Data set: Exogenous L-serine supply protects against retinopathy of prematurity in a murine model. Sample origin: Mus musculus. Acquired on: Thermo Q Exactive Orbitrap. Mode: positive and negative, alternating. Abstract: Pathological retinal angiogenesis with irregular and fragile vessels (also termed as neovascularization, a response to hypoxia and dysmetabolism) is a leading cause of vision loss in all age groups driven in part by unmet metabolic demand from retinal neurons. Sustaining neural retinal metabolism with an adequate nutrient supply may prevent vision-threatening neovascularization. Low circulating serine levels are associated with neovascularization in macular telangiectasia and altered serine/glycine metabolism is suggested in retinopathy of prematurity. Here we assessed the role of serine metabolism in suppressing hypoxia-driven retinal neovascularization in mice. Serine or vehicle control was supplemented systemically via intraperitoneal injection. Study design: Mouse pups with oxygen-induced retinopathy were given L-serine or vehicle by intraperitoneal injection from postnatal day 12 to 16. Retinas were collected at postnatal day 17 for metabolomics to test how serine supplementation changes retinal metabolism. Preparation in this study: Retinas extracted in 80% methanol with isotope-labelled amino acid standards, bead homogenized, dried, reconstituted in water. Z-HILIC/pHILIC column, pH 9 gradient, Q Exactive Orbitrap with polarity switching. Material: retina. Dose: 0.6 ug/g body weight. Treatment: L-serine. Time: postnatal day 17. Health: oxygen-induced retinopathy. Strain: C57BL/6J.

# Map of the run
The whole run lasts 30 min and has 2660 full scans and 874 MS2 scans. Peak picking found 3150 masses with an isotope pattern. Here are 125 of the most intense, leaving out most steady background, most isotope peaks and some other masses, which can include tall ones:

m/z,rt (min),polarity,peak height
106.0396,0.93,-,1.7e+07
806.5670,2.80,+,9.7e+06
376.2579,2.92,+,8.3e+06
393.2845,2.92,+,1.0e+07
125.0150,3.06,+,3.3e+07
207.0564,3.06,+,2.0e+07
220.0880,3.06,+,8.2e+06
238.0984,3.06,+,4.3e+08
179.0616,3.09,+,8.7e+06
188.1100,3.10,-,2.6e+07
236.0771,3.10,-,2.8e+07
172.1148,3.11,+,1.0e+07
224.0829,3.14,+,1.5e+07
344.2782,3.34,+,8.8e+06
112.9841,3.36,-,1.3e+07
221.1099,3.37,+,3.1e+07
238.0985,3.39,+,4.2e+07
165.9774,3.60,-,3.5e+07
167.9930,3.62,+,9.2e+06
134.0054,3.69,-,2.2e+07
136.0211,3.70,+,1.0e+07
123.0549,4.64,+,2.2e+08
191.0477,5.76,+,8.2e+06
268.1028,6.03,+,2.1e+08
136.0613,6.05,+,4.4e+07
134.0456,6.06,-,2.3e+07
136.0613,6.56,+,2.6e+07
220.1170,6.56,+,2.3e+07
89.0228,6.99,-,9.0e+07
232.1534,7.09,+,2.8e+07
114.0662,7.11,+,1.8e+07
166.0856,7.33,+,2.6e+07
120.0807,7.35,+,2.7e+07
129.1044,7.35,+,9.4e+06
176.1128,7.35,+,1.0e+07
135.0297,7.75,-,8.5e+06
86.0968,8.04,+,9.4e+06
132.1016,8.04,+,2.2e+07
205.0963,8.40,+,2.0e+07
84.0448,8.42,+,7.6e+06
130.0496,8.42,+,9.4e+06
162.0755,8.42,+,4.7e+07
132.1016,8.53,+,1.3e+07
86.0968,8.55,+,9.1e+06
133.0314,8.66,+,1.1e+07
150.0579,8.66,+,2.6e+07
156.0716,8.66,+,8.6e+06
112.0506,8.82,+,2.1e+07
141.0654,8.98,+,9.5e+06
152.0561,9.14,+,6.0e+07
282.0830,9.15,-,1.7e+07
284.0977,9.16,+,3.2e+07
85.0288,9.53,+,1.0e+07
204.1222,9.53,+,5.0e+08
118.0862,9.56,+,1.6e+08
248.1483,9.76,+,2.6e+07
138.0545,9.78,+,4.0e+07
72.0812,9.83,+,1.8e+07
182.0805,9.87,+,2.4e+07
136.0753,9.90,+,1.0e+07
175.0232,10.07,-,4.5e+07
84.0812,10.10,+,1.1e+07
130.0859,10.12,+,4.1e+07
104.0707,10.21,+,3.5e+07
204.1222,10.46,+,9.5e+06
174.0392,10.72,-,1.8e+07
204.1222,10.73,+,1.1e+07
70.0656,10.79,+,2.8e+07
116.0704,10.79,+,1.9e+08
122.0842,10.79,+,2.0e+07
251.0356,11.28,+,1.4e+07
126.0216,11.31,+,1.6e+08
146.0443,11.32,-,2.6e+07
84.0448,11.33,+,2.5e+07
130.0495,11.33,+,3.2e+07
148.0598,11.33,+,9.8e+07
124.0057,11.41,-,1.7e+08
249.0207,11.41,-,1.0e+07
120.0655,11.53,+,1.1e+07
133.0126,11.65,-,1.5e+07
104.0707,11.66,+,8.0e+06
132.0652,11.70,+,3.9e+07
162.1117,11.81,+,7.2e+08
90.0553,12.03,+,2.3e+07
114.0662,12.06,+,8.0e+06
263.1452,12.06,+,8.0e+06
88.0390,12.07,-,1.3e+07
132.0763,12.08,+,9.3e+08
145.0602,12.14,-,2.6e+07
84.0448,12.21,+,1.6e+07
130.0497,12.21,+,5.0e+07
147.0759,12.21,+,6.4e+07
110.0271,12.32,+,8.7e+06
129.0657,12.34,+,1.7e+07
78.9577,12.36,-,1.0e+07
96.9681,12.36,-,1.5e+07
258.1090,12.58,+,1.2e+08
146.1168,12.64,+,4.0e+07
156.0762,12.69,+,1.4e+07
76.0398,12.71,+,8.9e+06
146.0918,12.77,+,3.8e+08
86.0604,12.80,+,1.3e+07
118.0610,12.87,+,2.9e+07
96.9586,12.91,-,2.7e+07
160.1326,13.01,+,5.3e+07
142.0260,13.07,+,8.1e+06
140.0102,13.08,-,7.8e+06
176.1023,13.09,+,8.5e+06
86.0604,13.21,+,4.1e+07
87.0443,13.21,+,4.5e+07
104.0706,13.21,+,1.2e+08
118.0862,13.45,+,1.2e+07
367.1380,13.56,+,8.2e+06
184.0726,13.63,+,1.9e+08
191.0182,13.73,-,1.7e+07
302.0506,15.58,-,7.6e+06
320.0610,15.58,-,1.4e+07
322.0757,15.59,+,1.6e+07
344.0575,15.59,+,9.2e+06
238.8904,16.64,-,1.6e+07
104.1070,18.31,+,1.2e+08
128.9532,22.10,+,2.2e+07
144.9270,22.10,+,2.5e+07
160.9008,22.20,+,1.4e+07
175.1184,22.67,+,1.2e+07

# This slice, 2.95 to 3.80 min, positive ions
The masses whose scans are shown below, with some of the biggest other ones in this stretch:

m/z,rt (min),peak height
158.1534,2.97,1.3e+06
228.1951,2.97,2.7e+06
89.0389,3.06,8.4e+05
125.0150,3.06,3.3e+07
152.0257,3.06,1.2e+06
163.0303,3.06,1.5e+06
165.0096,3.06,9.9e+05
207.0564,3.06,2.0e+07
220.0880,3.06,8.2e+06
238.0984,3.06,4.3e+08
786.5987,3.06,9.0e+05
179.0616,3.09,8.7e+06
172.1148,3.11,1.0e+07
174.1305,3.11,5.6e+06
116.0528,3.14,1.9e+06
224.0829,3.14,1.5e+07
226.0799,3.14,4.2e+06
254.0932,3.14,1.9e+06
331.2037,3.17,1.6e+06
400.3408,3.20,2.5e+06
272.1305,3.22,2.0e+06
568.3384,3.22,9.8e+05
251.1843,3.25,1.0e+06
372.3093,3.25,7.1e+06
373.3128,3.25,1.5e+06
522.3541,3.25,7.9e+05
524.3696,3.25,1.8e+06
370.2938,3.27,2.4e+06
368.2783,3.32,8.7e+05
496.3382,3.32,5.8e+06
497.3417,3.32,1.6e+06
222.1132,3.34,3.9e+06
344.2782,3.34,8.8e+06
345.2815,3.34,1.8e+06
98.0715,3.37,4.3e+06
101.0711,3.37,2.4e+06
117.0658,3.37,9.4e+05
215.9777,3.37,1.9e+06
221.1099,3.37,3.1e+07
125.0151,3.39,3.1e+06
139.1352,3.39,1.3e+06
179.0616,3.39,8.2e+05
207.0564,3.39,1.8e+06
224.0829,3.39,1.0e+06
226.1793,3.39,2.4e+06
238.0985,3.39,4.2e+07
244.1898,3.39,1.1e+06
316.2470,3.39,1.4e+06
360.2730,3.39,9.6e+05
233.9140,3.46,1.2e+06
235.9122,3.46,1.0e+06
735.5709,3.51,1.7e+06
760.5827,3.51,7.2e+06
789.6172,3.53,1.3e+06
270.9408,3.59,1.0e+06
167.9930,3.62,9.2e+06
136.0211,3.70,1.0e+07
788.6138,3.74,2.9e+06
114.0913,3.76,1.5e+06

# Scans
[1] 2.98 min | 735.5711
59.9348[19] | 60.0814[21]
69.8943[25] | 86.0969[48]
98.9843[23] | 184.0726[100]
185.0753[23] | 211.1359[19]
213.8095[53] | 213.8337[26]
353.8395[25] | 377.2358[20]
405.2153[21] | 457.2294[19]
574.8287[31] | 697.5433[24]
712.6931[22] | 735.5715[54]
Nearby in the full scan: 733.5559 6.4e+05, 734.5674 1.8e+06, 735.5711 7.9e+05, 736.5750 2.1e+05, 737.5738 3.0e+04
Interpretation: Ion formula probably C40H81NO8P+. The selected precursor is its M+1 isotope peak.

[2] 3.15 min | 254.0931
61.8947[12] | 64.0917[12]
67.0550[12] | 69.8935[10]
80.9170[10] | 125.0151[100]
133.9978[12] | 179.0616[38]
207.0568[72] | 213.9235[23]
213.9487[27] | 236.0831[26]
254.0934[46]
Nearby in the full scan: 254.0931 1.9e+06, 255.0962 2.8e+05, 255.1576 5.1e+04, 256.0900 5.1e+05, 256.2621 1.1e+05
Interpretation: Tentatively 2-(2-chlorophenyl)-2-[hydroxy(methyl)amino]cyclohexan-1-one, CN(O)C1(c2ccccc2Cl)CCCCC1=O (C13H16ClNO2, [M+H]+).
Peak assignments:
67.0550 = C5H7+
125.0151 = C7H6Cl+
179.0616 = C11H12Cl+
207.0568 = C12H12ClO+
236.0831 = C13H15ClNO+
254.0934 = C13H17ClNO2+ (precursor)
Chance of each structure for C13H16ClNO2 [M+H]+:
2-(2-chlorophenyl)-2-[hydroxy(methyl)amino]cyclohexan-1-one, CN(O)C1(c2ccccc2Cl)CCCCC1=O 0.51
Cyclohexanone, 2-(2-chlorophenyl)-6-hydroxy-2-(methylamino), CNC1(c2ccccc2Cl)CCCC(O)C1=O 0.14
other 0.35

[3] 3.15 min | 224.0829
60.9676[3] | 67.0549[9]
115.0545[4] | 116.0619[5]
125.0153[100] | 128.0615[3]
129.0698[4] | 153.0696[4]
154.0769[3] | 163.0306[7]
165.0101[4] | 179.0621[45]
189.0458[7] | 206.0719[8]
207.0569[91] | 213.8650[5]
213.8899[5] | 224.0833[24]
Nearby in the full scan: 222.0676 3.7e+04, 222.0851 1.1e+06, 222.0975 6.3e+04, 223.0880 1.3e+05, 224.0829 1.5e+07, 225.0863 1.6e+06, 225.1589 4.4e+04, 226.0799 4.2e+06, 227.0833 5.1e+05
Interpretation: Ion formula C12H15ClNO+; adduct and structure open.
Peak assignments:
67.0549 = C5H7+
115.0545 = C9H7+
125.0153 = C7H6Cl+
163.0306 = C10H8Cl+
179.0621 = C11H12Cl+
189.0458 = C12H10Cl+
207.0569 = C12H12ClO+
224.0833 = C12H15ClNO+ (precursor)

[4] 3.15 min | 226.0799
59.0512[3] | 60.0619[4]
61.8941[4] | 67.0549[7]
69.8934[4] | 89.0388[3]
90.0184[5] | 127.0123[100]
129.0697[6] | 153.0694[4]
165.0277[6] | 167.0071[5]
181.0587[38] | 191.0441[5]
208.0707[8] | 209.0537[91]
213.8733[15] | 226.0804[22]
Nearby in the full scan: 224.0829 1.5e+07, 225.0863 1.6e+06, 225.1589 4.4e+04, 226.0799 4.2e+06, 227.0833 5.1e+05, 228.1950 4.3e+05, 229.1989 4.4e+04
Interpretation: Ion formula C12H15ClNO+; adduct and structure open. The selected precursor is its M+2 isotope peak.

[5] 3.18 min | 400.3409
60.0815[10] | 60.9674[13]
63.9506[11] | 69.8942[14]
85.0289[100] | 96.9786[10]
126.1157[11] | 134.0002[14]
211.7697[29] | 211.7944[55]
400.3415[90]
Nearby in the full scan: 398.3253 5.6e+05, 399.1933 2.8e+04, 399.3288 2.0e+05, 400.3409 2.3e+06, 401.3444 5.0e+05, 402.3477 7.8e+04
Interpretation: Ion formula C23H46NO4+; adduct and structure open.

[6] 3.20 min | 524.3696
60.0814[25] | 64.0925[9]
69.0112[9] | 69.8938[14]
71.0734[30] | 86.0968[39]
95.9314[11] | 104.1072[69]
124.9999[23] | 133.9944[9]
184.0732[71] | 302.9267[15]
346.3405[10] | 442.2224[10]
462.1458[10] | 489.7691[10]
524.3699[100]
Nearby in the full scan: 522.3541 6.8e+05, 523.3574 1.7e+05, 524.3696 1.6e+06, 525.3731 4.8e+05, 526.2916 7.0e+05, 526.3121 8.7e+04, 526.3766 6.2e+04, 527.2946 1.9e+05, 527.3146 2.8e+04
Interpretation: [M+H]+ of LPC 18:0, C26H54NO7P (rule-based lipid annotation).
Peak assignments:
60.0814 = C3H10N+
86.0968 = C5H12N+
104.1072 = C5H14NO+
124.9999 = C2H6O4P+
184.0732 = C5H15NO4P+
524.3699 = C26H55NO7P+ (precursor)

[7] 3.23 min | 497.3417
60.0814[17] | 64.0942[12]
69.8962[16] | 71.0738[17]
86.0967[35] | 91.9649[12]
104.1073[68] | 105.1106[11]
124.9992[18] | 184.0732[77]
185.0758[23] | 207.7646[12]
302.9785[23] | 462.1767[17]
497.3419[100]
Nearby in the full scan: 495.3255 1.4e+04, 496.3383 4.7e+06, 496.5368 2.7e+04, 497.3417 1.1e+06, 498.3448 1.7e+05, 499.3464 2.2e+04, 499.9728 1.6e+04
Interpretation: Ion formula C24H51NO7P+; adduct and structure open. Likely class: Glycerophospholipids. The selected precursor is its M+1 isotope peak.

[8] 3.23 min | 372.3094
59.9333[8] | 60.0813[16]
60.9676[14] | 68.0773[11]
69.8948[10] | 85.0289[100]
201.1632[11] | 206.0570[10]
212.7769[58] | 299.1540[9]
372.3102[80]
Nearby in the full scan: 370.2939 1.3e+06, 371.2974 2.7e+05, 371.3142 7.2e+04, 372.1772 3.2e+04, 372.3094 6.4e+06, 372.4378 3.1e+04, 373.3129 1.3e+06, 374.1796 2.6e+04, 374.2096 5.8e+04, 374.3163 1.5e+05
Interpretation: Ion formula probably C21H42NO4+.
Peak assignments:
60.0813 = C3H10N+
85.0289 = C4H5O2+
201.1632 = C15H21+
372.3102 = C21H42NO4+ (precursor)

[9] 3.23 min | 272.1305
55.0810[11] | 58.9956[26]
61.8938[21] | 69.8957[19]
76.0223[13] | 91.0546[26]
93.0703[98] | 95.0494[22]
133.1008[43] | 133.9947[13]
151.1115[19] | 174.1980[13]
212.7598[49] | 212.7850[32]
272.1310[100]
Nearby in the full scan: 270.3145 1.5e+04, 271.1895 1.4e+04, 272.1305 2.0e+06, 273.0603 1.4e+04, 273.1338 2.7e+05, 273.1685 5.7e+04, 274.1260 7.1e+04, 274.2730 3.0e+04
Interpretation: Ion C13H22NO3S+, likely [M+H]+ of C13H21NO3S; structure open.
Peak assignments:
58.9956 = C2H3S+
76.0223 = C2H6NS+
91.0546 = C7H7+
93.0703 = C7H9+
95.0494 = C6H7O+
133.1008 = C10H13+
151.1115 = C10H15O+
272.1310 = C13H22NO3S+ (precursor)

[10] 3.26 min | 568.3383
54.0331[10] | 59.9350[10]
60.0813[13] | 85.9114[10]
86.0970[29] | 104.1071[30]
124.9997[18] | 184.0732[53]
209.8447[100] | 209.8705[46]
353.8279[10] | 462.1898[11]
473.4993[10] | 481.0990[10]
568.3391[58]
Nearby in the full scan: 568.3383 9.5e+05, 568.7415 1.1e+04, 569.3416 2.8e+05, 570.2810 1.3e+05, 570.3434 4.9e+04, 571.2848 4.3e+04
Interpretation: LPC 22:6, C30H50NO7P, [M+H]+; lysophosphatidylcholine by its class-specific fragments.
Peak assignments:
54.0331 = C3H4N+
60.0813 = C3H10N+
86.0970 = C5H12N+
104.1071 = C5H14NO+
124.9997 = C2H6O4P+
184.0732 = C5H15NO4P+
568.3391 = C30H51NO7P+ (precursor)

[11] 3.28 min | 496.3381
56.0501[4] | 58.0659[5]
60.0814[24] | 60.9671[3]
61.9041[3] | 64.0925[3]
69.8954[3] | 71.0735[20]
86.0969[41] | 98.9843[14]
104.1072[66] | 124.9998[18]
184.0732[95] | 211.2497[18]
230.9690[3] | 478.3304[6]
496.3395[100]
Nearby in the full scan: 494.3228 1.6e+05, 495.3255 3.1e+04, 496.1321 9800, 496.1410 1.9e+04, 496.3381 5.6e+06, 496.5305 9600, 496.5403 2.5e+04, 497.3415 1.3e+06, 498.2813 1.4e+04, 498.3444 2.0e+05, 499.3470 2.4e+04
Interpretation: Fragments are those of a lysophosphatidylcholine. Mass fits LPC 16:0, C24H50NO7P, as [M+H]+.
Peak assignments:
56.0501 = C3H6N+
58.0659 = C3H8N+
60.0814 = C3H10N+
86.0969 = C5H12N+
98.9843 = H4O4P+
104.1072 = C5H14NO+
124.9998 = C2H6O4P+
184.0732 = C5H15NO4P+
478.3304 = C24H49NO6P+
496.3395 = C24H51NO7P+ (precursor)

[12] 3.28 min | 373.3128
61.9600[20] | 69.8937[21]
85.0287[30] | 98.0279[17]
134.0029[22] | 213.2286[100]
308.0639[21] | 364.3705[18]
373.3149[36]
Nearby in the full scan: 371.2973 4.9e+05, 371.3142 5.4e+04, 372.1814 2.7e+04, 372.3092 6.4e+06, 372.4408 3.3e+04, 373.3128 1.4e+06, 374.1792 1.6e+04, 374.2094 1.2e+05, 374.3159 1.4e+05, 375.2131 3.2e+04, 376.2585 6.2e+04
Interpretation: Ion formula probably C21H42NO4+. The selected precursor is its M+1 isotope peak.

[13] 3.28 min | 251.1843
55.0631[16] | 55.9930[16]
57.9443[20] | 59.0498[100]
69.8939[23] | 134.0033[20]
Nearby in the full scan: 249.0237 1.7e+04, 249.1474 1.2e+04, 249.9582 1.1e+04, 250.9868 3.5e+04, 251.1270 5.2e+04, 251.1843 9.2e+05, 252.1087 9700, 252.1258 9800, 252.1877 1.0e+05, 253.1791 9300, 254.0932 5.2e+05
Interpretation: Ion formula probably C12H27O5+.
Peak assignments:
59.0498 = C3H7O+
Chance of each structure for C12H26O5 [M+H]+:
Tetrapropylene glycol, CC(O)COC(C)COC(C)COC(C)CO 0.22
other 0.78

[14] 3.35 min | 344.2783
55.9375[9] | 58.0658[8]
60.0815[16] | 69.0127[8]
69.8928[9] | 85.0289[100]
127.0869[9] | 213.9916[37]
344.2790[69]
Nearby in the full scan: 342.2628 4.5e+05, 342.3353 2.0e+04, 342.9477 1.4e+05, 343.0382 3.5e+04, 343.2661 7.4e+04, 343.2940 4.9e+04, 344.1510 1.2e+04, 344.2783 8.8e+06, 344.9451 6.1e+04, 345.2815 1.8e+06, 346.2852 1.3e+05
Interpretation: Ion formula C19H38NO4+; adduct and structure open.
Peak assignments:
58.0658 = C3H8N+
60.0815 = C3H10N+
85.0289 = C4H5O2+
344.2790 = C19H38NO4+ (precursor)

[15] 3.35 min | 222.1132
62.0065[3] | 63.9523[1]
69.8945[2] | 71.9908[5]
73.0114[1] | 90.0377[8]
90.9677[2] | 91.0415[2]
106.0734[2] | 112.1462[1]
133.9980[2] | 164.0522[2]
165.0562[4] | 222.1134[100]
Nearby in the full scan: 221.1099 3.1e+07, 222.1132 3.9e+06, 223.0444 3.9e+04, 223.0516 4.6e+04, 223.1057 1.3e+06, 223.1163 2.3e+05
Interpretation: C12H16N2S, seen as [M+H]+; assigned to Xylazine, Cc1cccc(C)c1NC1=NCCCS1. The selected precursor is its M+1 isotope peak.

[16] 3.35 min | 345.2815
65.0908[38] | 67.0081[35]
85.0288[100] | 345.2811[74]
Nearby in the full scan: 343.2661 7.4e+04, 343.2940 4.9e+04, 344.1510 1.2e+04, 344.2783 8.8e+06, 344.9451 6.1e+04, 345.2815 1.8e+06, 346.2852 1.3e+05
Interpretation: Ion formula probably C19H38NO4+. The selected precursor is its M+1 isotope peak.

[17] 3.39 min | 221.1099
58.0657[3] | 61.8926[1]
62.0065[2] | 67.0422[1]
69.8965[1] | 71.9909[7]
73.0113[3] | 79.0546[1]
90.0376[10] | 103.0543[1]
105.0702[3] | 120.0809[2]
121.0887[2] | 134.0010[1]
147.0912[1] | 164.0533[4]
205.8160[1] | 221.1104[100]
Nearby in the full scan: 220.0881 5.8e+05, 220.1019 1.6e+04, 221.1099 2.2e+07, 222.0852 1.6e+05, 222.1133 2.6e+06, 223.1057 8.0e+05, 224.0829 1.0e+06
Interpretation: C12H16N2S, seen as [M+H]+; assigned to Xylazine, Cc1cccc(C)c1NC1=NCCCS1.
Peak assignments:
58.0657 = C3H8N+
62.0065 = CH4NS+
71.9909 = C2H2NS+
73.0113 = C3H5S+
79.0546 = C6H7+
90.0376 = C3H8NS+
103.0543 = C8H7+
105.0702 = C8H9+
120.0809 = C8H10N+
121.0887 = C8H11N+•
147.0912 = C9H11N2+
164.0533 = C9H10NS+
221.1104 = C12H17N2S+ (precursor)
Chance of each structure for C12H16N2S [M+H]+:
Xylazine, Cc1cccc(C)c1NC1=NCCCS1 0.98
other 0.02

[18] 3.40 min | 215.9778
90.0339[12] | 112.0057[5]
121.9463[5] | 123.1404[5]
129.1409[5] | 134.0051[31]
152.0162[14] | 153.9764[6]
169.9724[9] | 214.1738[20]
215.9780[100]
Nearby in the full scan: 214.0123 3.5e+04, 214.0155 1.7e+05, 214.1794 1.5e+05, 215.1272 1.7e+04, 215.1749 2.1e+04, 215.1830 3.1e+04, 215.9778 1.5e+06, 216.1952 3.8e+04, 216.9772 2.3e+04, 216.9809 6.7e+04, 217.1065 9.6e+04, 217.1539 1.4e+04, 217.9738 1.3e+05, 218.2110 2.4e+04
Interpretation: [M+H]+ of C7H5NO3S2, probably 2-Benzothiazolesulfonic acid, O=S(=O)(O)c1nc2ccccc2s1.
Peak assignments:
90.0339 = C6H4N+
134.0051 = C7H4NS+
152.0162 = C7H6NOS+
169.9724 = C6H4NOS2+
215.9780 = C7H6NO3S2+ (precursor)
Chance of each structure for C7H5NO3S2 [M+H]+:
2-Benzothiazolesulfonic acid, O=S(=O)(O)c1nc2ccccc2s1 0.71
other 0.29

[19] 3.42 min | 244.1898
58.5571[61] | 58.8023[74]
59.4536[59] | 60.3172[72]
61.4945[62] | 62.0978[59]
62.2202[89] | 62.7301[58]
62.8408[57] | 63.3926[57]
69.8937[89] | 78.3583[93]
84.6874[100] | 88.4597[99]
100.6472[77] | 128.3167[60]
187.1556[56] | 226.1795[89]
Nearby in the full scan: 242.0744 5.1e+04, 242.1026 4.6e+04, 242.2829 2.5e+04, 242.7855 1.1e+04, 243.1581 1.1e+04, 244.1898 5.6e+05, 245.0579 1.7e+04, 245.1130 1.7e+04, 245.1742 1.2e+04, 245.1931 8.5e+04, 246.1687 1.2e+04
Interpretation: Ion formula C13H26NO3+; adduct and structure open. Some main peaks are unassigned, so the spectrum may be mixed.

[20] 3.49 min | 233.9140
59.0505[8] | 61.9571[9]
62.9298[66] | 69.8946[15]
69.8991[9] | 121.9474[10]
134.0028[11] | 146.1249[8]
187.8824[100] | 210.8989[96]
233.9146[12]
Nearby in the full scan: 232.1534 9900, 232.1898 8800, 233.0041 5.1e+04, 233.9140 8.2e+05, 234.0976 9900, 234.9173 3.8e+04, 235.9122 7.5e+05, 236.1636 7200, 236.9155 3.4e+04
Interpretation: Likely inorganic or metal-containing ion.

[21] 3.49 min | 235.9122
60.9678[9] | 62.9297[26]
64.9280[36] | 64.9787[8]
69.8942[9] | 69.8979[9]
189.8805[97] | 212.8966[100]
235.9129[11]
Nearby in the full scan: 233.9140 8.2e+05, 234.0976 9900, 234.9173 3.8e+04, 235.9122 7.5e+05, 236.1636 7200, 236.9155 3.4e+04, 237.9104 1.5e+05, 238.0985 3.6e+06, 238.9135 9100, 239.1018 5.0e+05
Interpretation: Likely inorganic or metal-containing ion.

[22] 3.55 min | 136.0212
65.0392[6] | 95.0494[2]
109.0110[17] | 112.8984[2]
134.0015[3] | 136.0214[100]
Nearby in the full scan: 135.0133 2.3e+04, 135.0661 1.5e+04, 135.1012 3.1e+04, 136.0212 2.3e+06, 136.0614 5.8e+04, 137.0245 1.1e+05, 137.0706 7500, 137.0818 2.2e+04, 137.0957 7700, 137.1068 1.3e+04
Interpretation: Ion formula C7H6NS+; adduct and structure open.
Peak assignments:
65.0392 = C5H5+
109.0110 = C6H5S+
136.0214 = C7H6NS+ (precursor)

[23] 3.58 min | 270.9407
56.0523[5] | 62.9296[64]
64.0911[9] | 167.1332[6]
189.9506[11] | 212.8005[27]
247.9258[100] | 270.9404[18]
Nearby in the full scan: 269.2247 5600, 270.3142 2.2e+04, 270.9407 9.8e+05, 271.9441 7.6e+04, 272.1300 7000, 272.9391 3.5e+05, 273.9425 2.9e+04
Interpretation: Likely inorganic or metal-containing ion.

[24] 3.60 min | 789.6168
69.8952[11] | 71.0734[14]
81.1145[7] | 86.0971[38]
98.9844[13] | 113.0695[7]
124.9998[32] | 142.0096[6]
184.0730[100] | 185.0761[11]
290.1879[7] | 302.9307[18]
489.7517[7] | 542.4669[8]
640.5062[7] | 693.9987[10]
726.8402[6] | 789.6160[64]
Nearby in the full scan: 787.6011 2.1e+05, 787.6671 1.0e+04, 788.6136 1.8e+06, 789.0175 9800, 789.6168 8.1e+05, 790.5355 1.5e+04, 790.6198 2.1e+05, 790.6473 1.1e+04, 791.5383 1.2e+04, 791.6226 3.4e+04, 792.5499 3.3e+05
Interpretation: Likely the lipid PC 36:1 (C44H86NO8P, [M+H]+). The selected precursor is its M+1 isotope peak.

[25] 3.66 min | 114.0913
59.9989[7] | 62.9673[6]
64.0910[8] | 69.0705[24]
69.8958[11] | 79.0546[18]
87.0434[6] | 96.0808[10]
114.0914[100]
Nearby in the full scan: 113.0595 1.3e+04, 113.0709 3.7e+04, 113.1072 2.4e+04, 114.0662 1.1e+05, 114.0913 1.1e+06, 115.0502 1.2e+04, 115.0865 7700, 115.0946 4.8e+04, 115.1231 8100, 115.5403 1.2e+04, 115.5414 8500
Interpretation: Ion C6H12NO+, likely [M+H]+ of C6H11NO; structure open.
Peak assignments:
69.0705 = C5H9+
79.0546 = C6H7+
96.0808 = C6H10N+
114.0914 = C6H12NO+ (precursor)
Chance of each structure for C6H11NO [M+H]+:
Caprolactam, OC1=NCCCCC1 0.46
Cyclohexanone oxime, ON=C1CCCCC1 0.04
other 0.50

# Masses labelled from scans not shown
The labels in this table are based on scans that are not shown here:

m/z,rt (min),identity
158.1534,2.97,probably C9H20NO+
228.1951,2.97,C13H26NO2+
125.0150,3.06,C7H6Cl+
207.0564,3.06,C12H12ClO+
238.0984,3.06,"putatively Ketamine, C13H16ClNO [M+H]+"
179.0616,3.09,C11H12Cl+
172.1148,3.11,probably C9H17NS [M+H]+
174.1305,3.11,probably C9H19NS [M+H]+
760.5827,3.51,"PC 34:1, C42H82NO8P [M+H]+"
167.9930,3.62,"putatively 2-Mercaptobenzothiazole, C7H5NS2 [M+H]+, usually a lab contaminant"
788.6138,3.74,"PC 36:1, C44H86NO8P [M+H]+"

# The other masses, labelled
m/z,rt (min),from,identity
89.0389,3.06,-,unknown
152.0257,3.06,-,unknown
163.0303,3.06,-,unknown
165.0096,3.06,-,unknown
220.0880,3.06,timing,probably [M+H-H2O]+ of the molecule that gives 238.0984 (putatively Ketamine)
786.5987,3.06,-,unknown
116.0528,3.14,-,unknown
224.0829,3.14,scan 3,C12H15ClNO+
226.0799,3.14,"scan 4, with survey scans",probably an isotope peak of 224.0829
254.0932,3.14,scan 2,"tentatively 2-(2-chlorophenyl)-2-[hydroxy(methyl)amino]cyclohexan-1-one, C13H16ClNO2 [M+H]+"
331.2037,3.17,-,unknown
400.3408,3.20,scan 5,probably C23H46NO4+
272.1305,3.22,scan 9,probably C13H21NO3S [M+H]+
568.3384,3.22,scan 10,"LPC 22:6, C30H50NO7P [M+H]+"
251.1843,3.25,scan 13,tentatively C12H27O5+
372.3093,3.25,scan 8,tentatively C21H42NO4+
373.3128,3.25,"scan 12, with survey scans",probably an isotope peak of 372.3093
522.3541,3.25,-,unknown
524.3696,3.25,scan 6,"LPC 18:0, C26H54NO7P [M+H]+"
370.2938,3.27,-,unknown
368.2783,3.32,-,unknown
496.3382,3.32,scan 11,"LPC 16:0, C24H50NO7P [M+H]+"
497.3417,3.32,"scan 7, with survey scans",probably an isotope peak of 496.3382
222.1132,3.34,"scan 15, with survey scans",probably an isotope peak of 221.1099
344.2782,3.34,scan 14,C19H38NO4+
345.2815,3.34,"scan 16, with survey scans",probably an isotope peak of 344.2782
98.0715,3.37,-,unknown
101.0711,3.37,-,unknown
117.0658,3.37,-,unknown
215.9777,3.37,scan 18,"likely 2-Benzothiazolesulfonic acid, C7H5NO3S2 [M+H]+, usually a lab contaminant"
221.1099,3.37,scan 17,"Xylazine, C12H16N2S [M+H]+"
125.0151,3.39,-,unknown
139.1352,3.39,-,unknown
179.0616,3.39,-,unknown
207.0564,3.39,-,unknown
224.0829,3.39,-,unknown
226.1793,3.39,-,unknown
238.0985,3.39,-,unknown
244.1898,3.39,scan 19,probably C13H26NO3+ (the spectrum may be mixed)
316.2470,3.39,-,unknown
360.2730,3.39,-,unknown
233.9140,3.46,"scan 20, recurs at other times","probably an inorganic or metal-containing ion (perhaps background, or a peak's tail)"
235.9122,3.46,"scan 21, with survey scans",probably an isotope peak of 233.9140
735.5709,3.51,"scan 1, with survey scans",probably an isotope peak of 734.5674
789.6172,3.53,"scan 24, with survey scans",probably an isotope peak of 788.6138
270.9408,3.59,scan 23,probably an inorganic or metal-containing ion
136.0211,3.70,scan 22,C7H6NS+
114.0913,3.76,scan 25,probably C6H11NO [M+H]+

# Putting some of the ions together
- At 3.06 min, 2 masses probably come from one molecule, putatively Ketamine (C13H16ClNO): 238.0984 [M+H]+ and 220.0880 [M+H-H2O]+.